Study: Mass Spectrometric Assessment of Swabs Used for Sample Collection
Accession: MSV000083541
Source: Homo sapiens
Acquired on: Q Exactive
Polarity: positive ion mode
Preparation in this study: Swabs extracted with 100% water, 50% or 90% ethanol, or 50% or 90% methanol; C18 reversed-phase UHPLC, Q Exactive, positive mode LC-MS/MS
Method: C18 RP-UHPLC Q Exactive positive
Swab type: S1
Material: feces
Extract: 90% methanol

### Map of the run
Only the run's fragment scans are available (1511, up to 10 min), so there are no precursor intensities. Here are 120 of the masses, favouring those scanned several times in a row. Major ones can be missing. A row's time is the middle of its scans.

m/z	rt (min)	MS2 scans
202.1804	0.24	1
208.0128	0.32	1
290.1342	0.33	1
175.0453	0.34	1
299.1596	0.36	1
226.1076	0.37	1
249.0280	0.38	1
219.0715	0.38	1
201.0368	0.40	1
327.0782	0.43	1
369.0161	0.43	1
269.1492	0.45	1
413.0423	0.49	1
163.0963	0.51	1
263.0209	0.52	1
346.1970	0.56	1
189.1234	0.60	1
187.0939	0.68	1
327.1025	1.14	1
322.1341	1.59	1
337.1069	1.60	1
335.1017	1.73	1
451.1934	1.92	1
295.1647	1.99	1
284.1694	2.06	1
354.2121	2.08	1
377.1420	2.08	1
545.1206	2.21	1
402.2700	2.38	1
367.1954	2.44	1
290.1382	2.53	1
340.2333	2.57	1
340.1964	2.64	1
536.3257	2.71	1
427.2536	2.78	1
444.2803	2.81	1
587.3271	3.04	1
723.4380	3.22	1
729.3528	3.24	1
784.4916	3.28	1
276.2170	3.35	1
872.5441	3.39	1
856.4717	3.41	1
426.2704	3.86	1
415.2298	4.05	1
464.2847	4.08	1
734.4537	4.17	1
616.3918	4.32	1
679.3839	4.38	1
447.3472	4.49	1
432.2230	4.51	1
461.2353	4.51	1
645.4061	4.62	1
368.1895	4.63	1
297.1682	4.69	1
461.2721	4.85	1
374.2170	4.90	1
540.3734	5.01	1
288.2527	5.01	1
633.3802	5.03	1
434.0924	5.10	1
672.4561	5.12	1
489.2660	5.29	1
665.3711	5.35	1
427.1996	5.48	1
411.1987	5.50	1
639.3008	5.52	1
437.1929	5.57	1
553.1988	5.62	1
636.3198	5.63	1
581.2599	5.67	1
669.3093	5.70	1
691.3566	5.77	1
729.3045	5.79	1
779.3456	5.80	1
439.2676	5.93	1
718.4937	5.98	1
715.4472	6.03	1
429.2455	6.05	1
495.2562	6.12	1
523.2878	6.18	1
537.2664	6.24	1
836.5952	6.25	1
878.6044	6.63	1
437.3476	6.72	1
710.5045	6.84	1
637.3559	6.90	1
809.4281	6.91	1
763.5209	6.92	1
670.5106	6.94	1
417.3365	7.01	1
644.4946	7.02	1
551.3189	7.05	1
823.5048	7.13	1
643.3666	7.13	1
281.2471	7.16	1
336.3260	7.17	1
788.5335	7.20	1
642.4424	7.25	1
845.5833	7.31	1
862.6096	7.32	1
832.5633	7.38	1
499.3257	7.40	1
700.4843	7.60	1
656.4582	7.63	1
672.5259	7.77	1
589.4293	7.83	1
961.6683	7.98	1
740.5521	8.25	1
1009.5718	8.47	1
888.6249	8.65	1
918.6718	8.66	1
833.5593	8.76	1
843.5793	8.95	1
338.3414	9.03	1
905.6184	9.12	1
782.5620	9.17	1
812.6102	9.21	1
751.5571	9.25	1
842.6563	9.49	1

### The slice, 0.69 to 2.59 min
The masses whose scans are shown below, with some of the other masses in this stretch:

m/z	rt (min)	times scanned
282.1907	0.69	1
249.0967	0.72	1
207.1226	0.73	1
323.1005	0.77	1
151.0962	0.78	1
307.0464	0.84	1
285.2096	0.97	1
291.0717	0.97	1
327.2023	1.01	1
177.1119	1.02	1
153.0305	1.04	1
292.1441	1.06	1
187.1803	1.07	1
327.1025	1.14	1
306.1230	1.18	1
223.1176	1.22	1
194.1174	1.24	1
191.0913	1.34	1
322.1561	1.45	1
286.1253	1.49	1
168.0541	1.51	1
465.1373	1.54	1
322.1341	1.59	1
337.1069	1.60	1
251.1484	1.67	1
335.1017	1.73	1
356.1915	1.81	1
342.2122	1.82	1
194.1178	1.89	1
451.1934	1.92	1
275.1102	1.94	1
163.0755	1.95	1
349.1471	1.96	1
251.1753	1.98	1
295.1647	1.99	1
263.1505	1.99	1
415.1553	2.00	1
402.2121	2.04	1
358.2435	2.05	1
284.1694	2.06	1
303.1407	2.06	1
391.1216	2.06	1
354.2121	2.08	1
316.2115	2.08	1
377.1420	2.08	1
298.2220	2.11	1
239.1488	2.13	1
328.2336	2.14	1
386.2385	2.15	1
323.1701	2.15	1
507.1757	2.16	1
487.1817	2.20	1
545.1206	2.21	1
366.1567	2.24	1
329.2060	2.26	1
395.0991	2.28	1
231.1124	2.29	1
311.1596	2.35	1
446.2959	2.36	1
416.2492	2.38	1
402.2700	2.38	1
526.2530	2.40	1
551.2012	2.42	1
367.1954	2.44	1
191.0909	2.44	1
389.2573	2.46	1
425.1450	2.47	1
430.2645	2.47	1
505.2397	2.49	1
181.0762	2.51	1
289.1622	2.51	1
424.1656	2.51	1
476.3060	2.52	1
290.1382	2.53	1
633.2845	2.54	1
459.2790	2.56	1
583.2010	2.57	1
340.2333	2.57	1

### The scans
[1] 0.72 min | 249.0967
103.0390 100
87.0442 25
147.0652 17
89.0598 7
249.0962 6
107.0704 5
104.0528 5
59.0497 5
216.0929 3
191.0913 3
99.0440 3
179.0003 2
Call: C10H17O7+; most likely C10H16O7 as [M+H]+. No structure assigned.
Fragment ions:
  m/z 59.0497 C3H7O+
  m/z 87.0442 C4H7O2+
  m/z 89.0598 C4H9O2+
  m/z 103.0390 C4H7O3+
  m/z 107.0704 C4H11O3+
  m/z 147.0652 C6H11O4+
  m/z 249.0962 precursor
Candidates for C10H16O7 [M+H]+, with the chance of each:
  1,4,7,10,13-pentaoxacyclopentadecane-2,6-dione, O=C1COCC(=O)OCCOCCOCCO1 19%
  1,4,7,10,13-pentaoxacyclopentadecane-2,12-dione, O=C1COCCOCCOCC(=O)OCCO1 4%
  O=C1COCCOCCOCCOC(=O)CO1 (in silico) 3%
  O=C1COCCOCC(=O)OCCOCCO1 (in silico) 3%
  other 71%

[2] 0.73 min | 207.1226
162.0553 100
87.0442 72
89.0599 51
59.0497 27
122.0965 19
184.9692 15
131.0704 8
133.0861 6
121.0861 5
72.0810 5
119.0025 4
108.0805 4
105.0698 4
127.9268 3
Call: Composition C9H19O5+; not identified further.
Fragment ions:
  m/z 59.0497 C3H7O+
  m/z 87.0442 C4H7O2+
  m/z 89.0599 C4H9O2+
  m/z 121.0861 C5H13O3+ loss of C4H6O2
  m/z 131.0704 C6H11O3+ loss of C3H8O2

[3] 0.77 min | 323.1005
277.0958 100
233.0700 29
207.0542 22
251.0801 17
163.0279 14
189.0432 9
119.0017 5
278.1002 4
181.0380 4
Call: Reads as metal adduct ion.

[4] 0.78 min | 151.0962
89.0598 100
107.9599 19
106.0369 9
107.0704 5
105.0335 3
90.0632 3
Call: Tentatively Triethylene glycol, OCCOCCOCCO or a related isomer (C6H14O4, [M+H]+). Class: Organooxygen compounds.
Fragment ions:
  m/z 89.0598 C4H9O2+ loss of C2H6O2
  m/z 107.0704 C4H11O3+ loss of C2H4O
Candidates for C6H14O4 [M+H]+, with the chance of each:
  Triethylene glycol, OCCOCCOCCO 47%
  other 53%

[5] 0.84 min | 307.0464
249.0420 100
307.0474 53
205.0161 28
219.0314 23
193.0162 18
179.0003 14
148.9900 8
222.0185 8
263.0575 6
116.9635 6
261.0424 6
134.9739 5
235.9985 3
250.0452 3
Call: Candidate ion formulas, none certain: C13H12N2O5P+, score 0.09.

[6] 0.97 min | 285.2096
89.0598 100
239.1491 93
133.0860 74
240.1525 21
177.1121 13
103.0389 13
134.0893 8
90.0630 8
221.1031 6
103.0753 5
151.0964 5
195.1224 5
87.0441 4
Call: Tentative composition C12H30NO6+. The selected precursor is its M+1 isotope peak.

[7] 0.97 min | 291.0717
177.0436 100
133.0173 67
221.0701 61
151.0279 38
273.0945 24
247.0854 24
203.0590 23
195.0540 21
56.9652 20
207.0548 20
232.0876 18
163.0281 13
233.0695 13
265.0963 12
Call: Reads as calcium adduct ion (CaC8H20O7Na+).

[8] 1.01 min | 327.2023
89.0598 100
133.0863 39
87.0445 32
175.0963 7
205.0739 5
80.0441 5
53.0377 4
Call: heptaethylene glycol, OCCOCCOCCOCCOCCOCCOCCO; C14H30O8, [M+H]+. No standard was run.
Fragment ions:
  m/z 87.0445 C4H7O2+
  m/z 89.0598 C4H9O2+
  m/z 175.0963 C8H15O4+
Candidates for C14H30O8 [M+H]+, with the chance of each:
  heptaethylene glycol, OCCOCCOCCOCCOCCOCCOCCO 91%
  other 9%

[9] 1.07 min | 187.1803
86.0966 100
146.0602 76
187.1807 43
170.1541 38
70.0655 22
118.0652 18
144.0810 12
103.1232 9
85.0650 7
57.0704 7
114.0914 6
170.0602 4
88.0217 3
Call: C10H23N2O+; most likely C10H22N2O as [M+H]+. No structure assigned.
Fragment ions:
  m/z 57.0704 C4H9+
  m/z 70.0655 C4H8N+
  m/z 85.0650 C5H9O+
  m/z 86.0966 C5H12N+
  m/z 103.1232 C5H15N2+ loss of C5H8O
  m/z 114.0914 C6H12NO+ loss of C4H11N
  m/z 170.1541 C10H20NO+ loss of NH3
  m/z 187.1807 precursor
Candidates for C10H22N2O [M+H]+, with the chance of each:
  C5:0 Cadaverine, CCCCC(=O)NCCCCCN (in silico) 8%
  N-(5-aminopentyl)-3-methylbutanamide, CC(C)CC(=O)NCCCCCN (in silico) 4%
  other 88%

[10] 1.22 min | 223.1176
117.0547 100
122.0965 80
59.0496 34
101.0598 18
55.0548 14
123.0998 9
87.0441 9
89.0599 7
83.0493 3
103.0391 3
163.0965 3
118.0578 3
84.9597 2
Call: C9H19O6+; most likely C9H18O6 as [M+H]+. No structure assigned.
Fragment ions:
  m/z 55.0548 C4H7+
  m/z 59.0496 C3H7O+
  m/z 87.0441 C4H7O2+
  m/z 89.0599 C4H9O2+
  m/z 101.0598 C5H9O2+
  m/z 117.0547 C5H9O3+

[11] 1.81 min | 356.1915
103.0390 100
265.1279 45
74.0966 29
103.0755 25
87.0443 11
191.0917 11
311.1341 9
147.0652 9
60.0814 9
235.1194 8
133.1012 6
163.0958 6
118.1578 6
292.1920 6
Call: Composition C14H30NO9+; not identified further. Class: Carboxylic acids and derivatives.
Fragment ions:
  m/z 87.0443 C4H7O2+
  m/z 103.0390 C4H7O3+
  m/z 103.0755 C5H11O2+
  m/z 147.0652 C6H11O4+
  m/z 163.0958 C7H15O4+
  m/z 191.0917 C8H15O5+
  m/z 265.1279 C11H21O7+ loss of C3H9NO2
  m/z 311.1341 C12H23O9+ loss of C2H7N

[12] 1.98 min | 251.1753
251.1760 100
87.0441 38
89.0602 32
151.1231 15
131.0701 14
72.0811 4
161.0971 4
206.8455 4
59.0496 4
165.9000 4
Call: Tentative composition C14H23N2O2+.
Fragment ions:
  m/z 59.0496 C3H7O+
  m/z 72.0811 C4H10N+
  m/z 87.0441 C4H7O2+
  m/z 151.1231 C9H15N2+
  m/z 161.0971 C11H13O+ loss of C3H10N2O
  m/z 251.1760 precursor

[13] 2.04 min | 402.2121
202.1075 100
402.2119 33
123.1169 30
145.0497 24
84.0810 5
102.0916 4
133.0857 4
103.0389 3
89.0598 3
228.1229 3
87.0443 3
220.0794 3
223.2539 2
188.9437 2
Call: C19H32NO8+; most likely C19H31NO8 as [M+H]+. No structure assigned. Class: Carboxylic acids and derivatives.
Fragment ions:
  m/z 84.0810 C5H10N+
  m/z 102.0916 C5H12NO+
  m/z 123.1169 C9H15+
  m/z 145.0497 C6H9O4+
  m/z 202.1075 C9H16NO4+
  m/z 402.2119 precursor
Candidates for C19H31NO8 [M+H]+, with the chance of each:
  CC1(C)CC(OC(=O)CCC(=O)O)CC(C)(C)N1CCOC(=O)CCC(=O)O (in silico) 22%
  other 78%

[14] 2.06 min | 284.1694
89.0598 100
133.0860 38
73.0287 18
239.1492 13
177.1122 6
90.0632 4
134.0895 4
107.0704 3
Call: C11H26NO7+; most likely C11H22O7 as [M+NH4]+. No structure assigned. Class: Carboxylic acids and derivatives.
Fragment ions:
  m/z 73.0287 C3H5O2+
  m/z 89.0598 C4H9O2+
  m/z 177.1122 C8H17O4+
  m/z 239.1492 C10H23O6+ loss of CH3NO
Candidates for C11H22O7 [M+NH4]+, with the chance of each:
  O=COCCOCCOCCOCCOCCO (in silico) 21%
  other 79%

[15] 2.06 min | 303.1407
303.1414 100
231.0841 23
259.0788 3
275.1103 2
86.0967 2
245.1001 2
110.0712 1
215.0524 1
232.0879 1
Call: C12H24NaO7+; most likely C12H24O7 as [M+Na]+. No structure assigned. Another ion of the same compound would help confirm this.
Fragment ions:
  m/z 231.0841 C8H16NaO6+ loss of C4H8O
  m/z 245.1001 C9H18NaO6+ loss of C3H6O
  m/z 259.0788 C9H16NaO7+ loss of C3H8
  m/z 275.1103 C10H20NaO7+ loss of C2H4
  m/z 303.1414 precursor

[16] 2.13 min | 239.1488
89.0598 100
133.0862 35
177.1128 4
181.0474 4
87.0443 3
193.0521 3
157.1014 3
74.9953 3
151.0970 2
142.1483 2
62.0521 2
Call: [M+H]+ of C10H22O6, probably pentaethylene glycol, OCCOCCOCCOCCOCCO. Class: Organooxygen compounds.
Fragment ions:
  m/z 89.0598 C4H9O2+
Candidates for C10H22O6 [M+H]+, with the chance of each:
  pentaethylene glycol, OCCOCCOCCOCCOCCO 89%
  other 11%

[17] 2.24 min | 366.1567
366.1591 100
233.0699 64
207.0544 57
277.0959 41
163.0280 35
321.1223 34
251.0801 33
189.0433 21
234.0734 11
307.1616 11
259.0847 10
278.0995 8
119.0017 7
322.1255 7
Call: Unassigned.

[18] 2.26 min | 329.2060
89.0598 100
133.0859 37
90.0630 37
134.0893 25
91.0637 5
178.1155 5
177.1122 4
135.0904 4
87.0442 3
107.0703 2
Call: Low-mass fragments fit 89.0598 C4H9O2+. Often a marker: 89.0598 (polyethylene glycol unit); isomers are possible.

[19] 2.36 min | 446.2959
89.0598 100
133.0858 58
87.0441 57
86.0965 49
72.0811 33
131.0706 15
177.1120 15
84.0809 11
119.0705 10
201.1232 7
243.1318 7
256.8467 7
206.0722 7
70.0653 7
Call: Composition C19H44NO10+; not identified further. Class: Organooxygen compounds.
Fragment ions:
  m/z 87.0441 C4H7O2+
  m/z 89.0598 C4H9O2+
  m/z 119.0705 C5H11O3+
  m/z 131.0706 C6H11O3+
  m/z 177.1120 C8H17O4+

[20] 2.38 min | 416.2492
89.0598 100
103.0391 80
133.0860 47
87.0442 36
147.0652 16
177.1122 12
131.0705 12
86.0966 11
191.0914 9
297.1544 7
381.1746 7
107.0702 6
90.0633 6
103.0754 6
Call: C17H38NO10+; most likely C17H34O10 as [M+NH4]+. No structure assigned.
Fragment ions:
  m/z 87.0442 C4H7O2+
  m/z 89.0598 C4H9O2+
  m/z 103.0391 C4H7O3+
  m/z 103.0754 C5H11O2+
  m/z 107.0702 C4H11O3+
  m/z 131.0705 C6H11O3+
  m/z 147.0652 C6H11O4+
  m/z 177.1122 C8H17O4+
  m/z 191.0914 C8H15O5+
  m/z 297.1544 C12H25O8+
Candidates for C17H34O10 [M+NH4]+, with the chance of each:
  COC(=O)COCCOCCOCCOCCOCCOCCOCCO 37%
  O=C(O)CCOCCOCCOCCOCCOCCOCCOCCO 7%
  other 56%

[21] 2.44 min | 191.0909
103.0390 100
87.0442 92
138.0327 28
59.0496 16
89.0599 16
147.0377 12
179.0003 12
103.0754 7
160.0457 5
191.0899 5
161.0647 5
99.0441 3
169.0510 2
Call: C8H15O5+; most likely C8H14O5 as [M+H]+. No structure assigned.
Fragment ions:
  m/z 59.0496 C3H7O+
  m/z 87.0442 C4H7O2+
  m/z 89.0599 C4H9O2+
  m/z 103.0390 C4H7O3+ loss of C4H8O2
  m/z 103.0754 C5H11O2+ loss of C3H4O3
  m/z 191.0899 precursor

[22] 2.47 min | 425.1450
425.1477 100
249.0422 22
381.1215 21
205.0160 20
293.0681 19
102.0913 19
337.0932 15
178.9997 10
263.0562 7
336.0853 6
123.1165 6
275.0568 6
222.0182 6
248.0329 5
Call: Reads as iron adduct ion (FeC17H32NO6Na+).

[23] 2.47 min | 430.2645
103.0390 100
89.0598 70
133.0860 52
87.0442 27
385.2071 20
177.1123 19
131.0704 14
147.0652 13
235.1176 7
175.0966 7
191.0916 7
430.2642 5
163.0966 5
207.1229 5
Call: Tentatively CCOC(=O)COCCOCCOCCOCCOCCOCCOCCO (C18H36O10, [M+NH4]+).
Fragment ions:
  m/z 87.0442 C4H7O2+
  m/z 89.0598 C4H9O2+
  m/z 103.0390 C4H7O3+
  m/z 131.0704 C6H11O3+
  m/z 147.0652 C6H11O4+
  m/z 163.0966 C7H15O4+
  m/z 175.0966 C8H15O4+
  m/z 177.1123 C8H17O4+
  m/z 191.0916 C8H15O5+
  m/z 207.1229 C9H19O5+
  m/z 235.1176 C10H19O6+
  m/z 385.2071 C16H33O10+ loss of C2H7N
  m/z 430.2642 precursor
Candidates for C18H36O10 [M+NH4]+, with the chance of each:
  CCOC(=O)COCCOCCOCCOCCOCCOCCOCCO 69%
  COC(=O)CCOCCOCCOCCOCCOCCOCCOCCO 5%
  other 26%

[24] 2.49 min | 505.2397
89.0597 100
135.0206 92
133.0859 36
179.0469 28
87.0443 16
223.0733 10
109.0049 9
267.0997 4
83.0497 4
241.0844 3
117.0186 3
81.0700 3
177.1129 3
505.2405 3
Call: Low-mass fragments fit 89.0597 C4H9O2+, 87.0443 C4H7O2+. Often a marker: 89.0597 (polyethylene glycol unit); isomers are possible. Candidate ion formulas, none certain: C25H38NaO9+, score 0.24.

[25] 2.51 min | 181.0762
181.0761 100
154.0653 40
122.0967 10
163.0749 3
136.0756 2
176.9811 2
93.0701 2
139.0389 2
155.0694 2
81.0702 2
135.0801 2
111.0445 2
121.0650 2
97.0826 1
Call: Composition C12H9N2+; not identified further.
Fragment ions:
  m/z 154.0653 C11H8N+ loss of HCN
  m/z 181.0761 precursor
Candidates for C12H8N2 [M+H]+, with the chance of each:
  Phenazine, c1ccc2nc3ccccc3nc2c1 38%
  1,10-Phenanthroline, c1cnc2c(c1)ccc1cccnc12 13%
  other 49%

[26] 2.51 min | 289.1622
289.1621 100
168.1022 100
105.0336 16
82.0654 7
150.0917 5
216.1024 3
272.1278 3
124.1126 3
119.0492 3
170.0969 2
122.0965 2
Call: Composition C12H26NaO6+; not identified further. Another ion of the same compound would help confirm this.

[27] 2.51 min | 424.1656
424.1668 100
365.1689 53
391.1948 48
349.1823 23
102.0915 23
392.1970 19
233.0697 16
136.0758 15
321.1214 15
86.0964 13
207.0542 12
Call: Low-mass fragments fit 136.0758 C8H10NO+, 102.0915 C5H12NO+, 86.0964 C5H12N+. Often a marker: 136.0758 (tyrosine immonium), 86.0964 (leucine or isoleucine immonium); isomers are possible.

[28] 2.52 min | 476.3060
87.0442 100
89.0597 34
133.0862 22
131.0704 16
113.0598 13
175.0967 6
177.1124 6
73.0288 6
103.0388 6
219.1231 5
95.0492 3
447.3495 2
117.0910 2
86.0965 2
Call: [M+NH4]+ of C20H42O11, probably decaethylene glycol, OCCOCCOCCOCCOCCOCCOCCOCCOCCOCCO. Class: Organooxygen compounds.
Fragment ions:
  m/z 73.0288 C3H5O2+
  m/z 87.0442 C4H7O2+
  m/z 89.0597 C4H9O2+
  m/z 103.0388 C4H7O3+
  m/z 113.0598 C6H9O2+
  m/z 131.0704 C6H11O3+
  m/z 175.0967 C8H15O4+
  m/z 177.1124 C8H17O4+
  m/z 219.1231 C10H19O5+
Candidates for C20H42O11 [M+NH4]+, with the chance of each:
  decaethylene glycol, OCCOCCOCCOCCOCCOCCOCCOCCOCCOCCO 72%
  COC(COCCOCCOCCOCCOCCOCCOCCOCCO)OC 3%
  other 25%

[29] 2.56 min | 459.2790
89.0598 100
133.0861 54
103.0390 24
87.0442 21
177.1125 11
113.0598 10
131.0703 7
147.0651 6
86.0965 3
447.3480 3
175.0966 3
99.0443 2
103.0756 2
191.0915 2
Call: Elutes with scan 28, and the two masses fit one molecule, C20H42O11, as [M+NH4]+ there and [M+H]+ here. [M+H]+ of C20H42O11, probably decaethylene glycol, OCCOCCOCCOCCOCCOCCOCCOCCOCCOCCO.
Fragment ions:
  m/z 87.0442 C4H7O2+
  m/z 89.0598 C4H9O2+
  m/z 103.0390 C4H7O3+
  m/z 113.0598 C6H9O2+
  m/z 131.0703 C6H11O3+
  m/z 147.0651 C6H11O4+
  m/z 177.1125 C8H17O4+
Candidates for C20H42O11 [M+H]+, with the chance of each:
  decaethylene glycol, OCCOCCOCCOCCOCCOCCOCCOCCOCCOCCO 78%
  other 22%

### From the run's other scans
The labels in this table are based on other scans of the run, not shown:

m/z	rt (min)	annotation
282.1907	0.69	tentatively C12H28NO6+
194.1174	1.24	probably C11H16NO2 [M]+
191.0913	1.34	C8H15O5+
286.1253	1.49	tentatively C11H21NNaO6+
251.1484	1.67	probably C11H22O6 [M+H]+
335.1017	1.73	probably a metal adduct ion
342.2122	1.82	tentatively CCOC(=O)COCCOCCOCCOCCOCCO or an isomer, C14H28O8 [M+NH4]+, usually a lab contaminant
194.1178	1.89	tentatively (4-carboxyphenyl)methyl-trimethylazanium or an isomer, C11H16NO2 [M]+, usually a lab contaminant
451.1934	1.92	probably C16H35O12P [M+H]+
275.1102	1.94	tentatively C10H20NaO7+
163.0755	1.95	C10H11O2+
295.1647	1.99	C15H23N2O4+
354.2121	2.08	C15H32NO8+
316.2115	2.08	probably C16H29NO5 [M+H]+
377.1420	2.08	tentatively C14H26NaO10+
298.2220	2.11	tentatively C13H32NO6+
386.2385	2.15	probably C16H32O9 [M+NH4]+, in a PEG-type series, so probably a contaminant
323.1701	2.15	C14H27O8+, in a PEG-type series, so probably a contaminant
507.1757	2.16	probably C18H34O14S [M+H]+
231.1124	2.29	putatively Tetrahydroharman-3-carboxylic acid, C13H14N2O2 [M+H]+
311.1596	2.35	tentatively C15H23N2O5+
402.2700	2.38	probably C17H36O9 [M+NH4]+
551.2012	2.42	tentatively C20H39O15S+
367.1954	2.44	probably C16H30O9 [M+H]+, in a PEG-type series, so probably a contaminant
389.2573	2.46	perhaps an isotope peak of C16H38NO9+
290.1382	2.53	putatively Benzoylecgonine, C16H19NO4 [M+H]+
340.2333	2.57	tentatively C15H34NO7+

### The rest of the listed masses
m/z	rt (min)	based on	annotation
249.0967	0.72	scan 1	probably C10H16O7 [M+H]+
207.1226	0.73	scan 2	C9H19O5+
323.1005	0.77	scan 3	probably a metal adduct ion
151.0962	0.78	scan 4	tentatively Triethylene glycol or an isomer, C6H14O4 [M+H]+, usually a lab contaminant
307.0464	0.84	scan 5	unknown
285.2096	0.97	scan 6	perhaps an isotope peak of C12H30NO6+
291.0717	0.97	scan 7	probably a calcium adduct ion
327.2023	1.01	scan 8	heptaethylene glycol, C14H30O8 [M+H]+, usually a lab contaminant
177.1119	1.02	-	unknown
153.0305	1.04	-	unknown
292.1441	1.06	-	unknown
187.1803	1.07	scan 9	probably C10H22N2O [M+H]+
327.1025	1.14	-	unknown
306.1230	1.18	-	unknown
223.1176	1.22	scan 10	probably C9H18O6 [M+H]+
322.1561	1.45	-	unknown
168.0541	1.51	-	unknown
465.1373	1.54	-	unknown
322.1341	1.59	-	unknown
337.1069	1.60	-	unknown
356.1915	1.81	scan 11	C14H30NO9+
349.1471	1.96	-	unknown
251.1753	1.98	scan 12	tentatively C14H23N2O2+
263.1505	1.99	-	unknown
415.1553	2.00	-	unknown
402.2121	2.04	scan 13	probably C19H31NO8 [M+H]+
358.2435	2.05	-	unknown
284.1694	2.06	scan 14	probably C11H22O7 [M+NH4]+
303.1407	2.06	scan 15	probably C12H24O7 [M+Na]+
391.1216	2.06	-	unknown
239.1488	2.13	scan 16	likely pentaethylene glycol, C10H22O6 [M+H]+, usually a lab contaminant
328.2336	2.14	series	probably an ethoxylated polymer, one of a series with steps of C2H4O
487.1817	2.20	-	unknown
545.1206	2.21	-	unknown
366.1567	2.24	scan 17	unknown
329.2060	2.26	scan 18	unknown
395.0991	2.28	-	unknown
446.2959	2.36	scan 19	C19H44NO10+
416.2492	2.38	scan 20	probably C17H34O10 [M+NH4]+
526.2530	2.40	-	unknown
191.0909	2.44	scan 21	probably C8H14O5 [M+H]+
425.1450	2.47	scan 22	probably an iron adduct ion
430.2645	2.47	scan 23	tentatively CCOC(=O)COCCOCCOCCOCCOCCOCCOCCO, C18H36O10 [M+NH4]+, usually a lab contaminant
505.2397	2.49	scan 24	unknown
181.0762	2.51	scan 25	C12H9N2+
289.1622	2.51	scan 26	probably C12H26NaO6+
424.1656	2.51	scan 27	unknown
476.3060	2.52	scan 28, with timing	probably [M+NH4]+ of the molecule that gives 459.2790 (likely decaethylene glycol), usually a lab contaminant
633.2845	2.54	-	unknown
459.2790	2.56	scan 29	likely decaethylene glycol, C20H42O11 [M+H]+, usually a lab contaminant
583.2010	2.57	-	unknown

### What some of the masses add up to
- At 2.56 min, 2 masses probably come from one molecule, likely decaethylene glycol (C20H42O11), usually a lab contaminant: 459.2790 [M+H]+ and 476.3060 [M+NH4]+.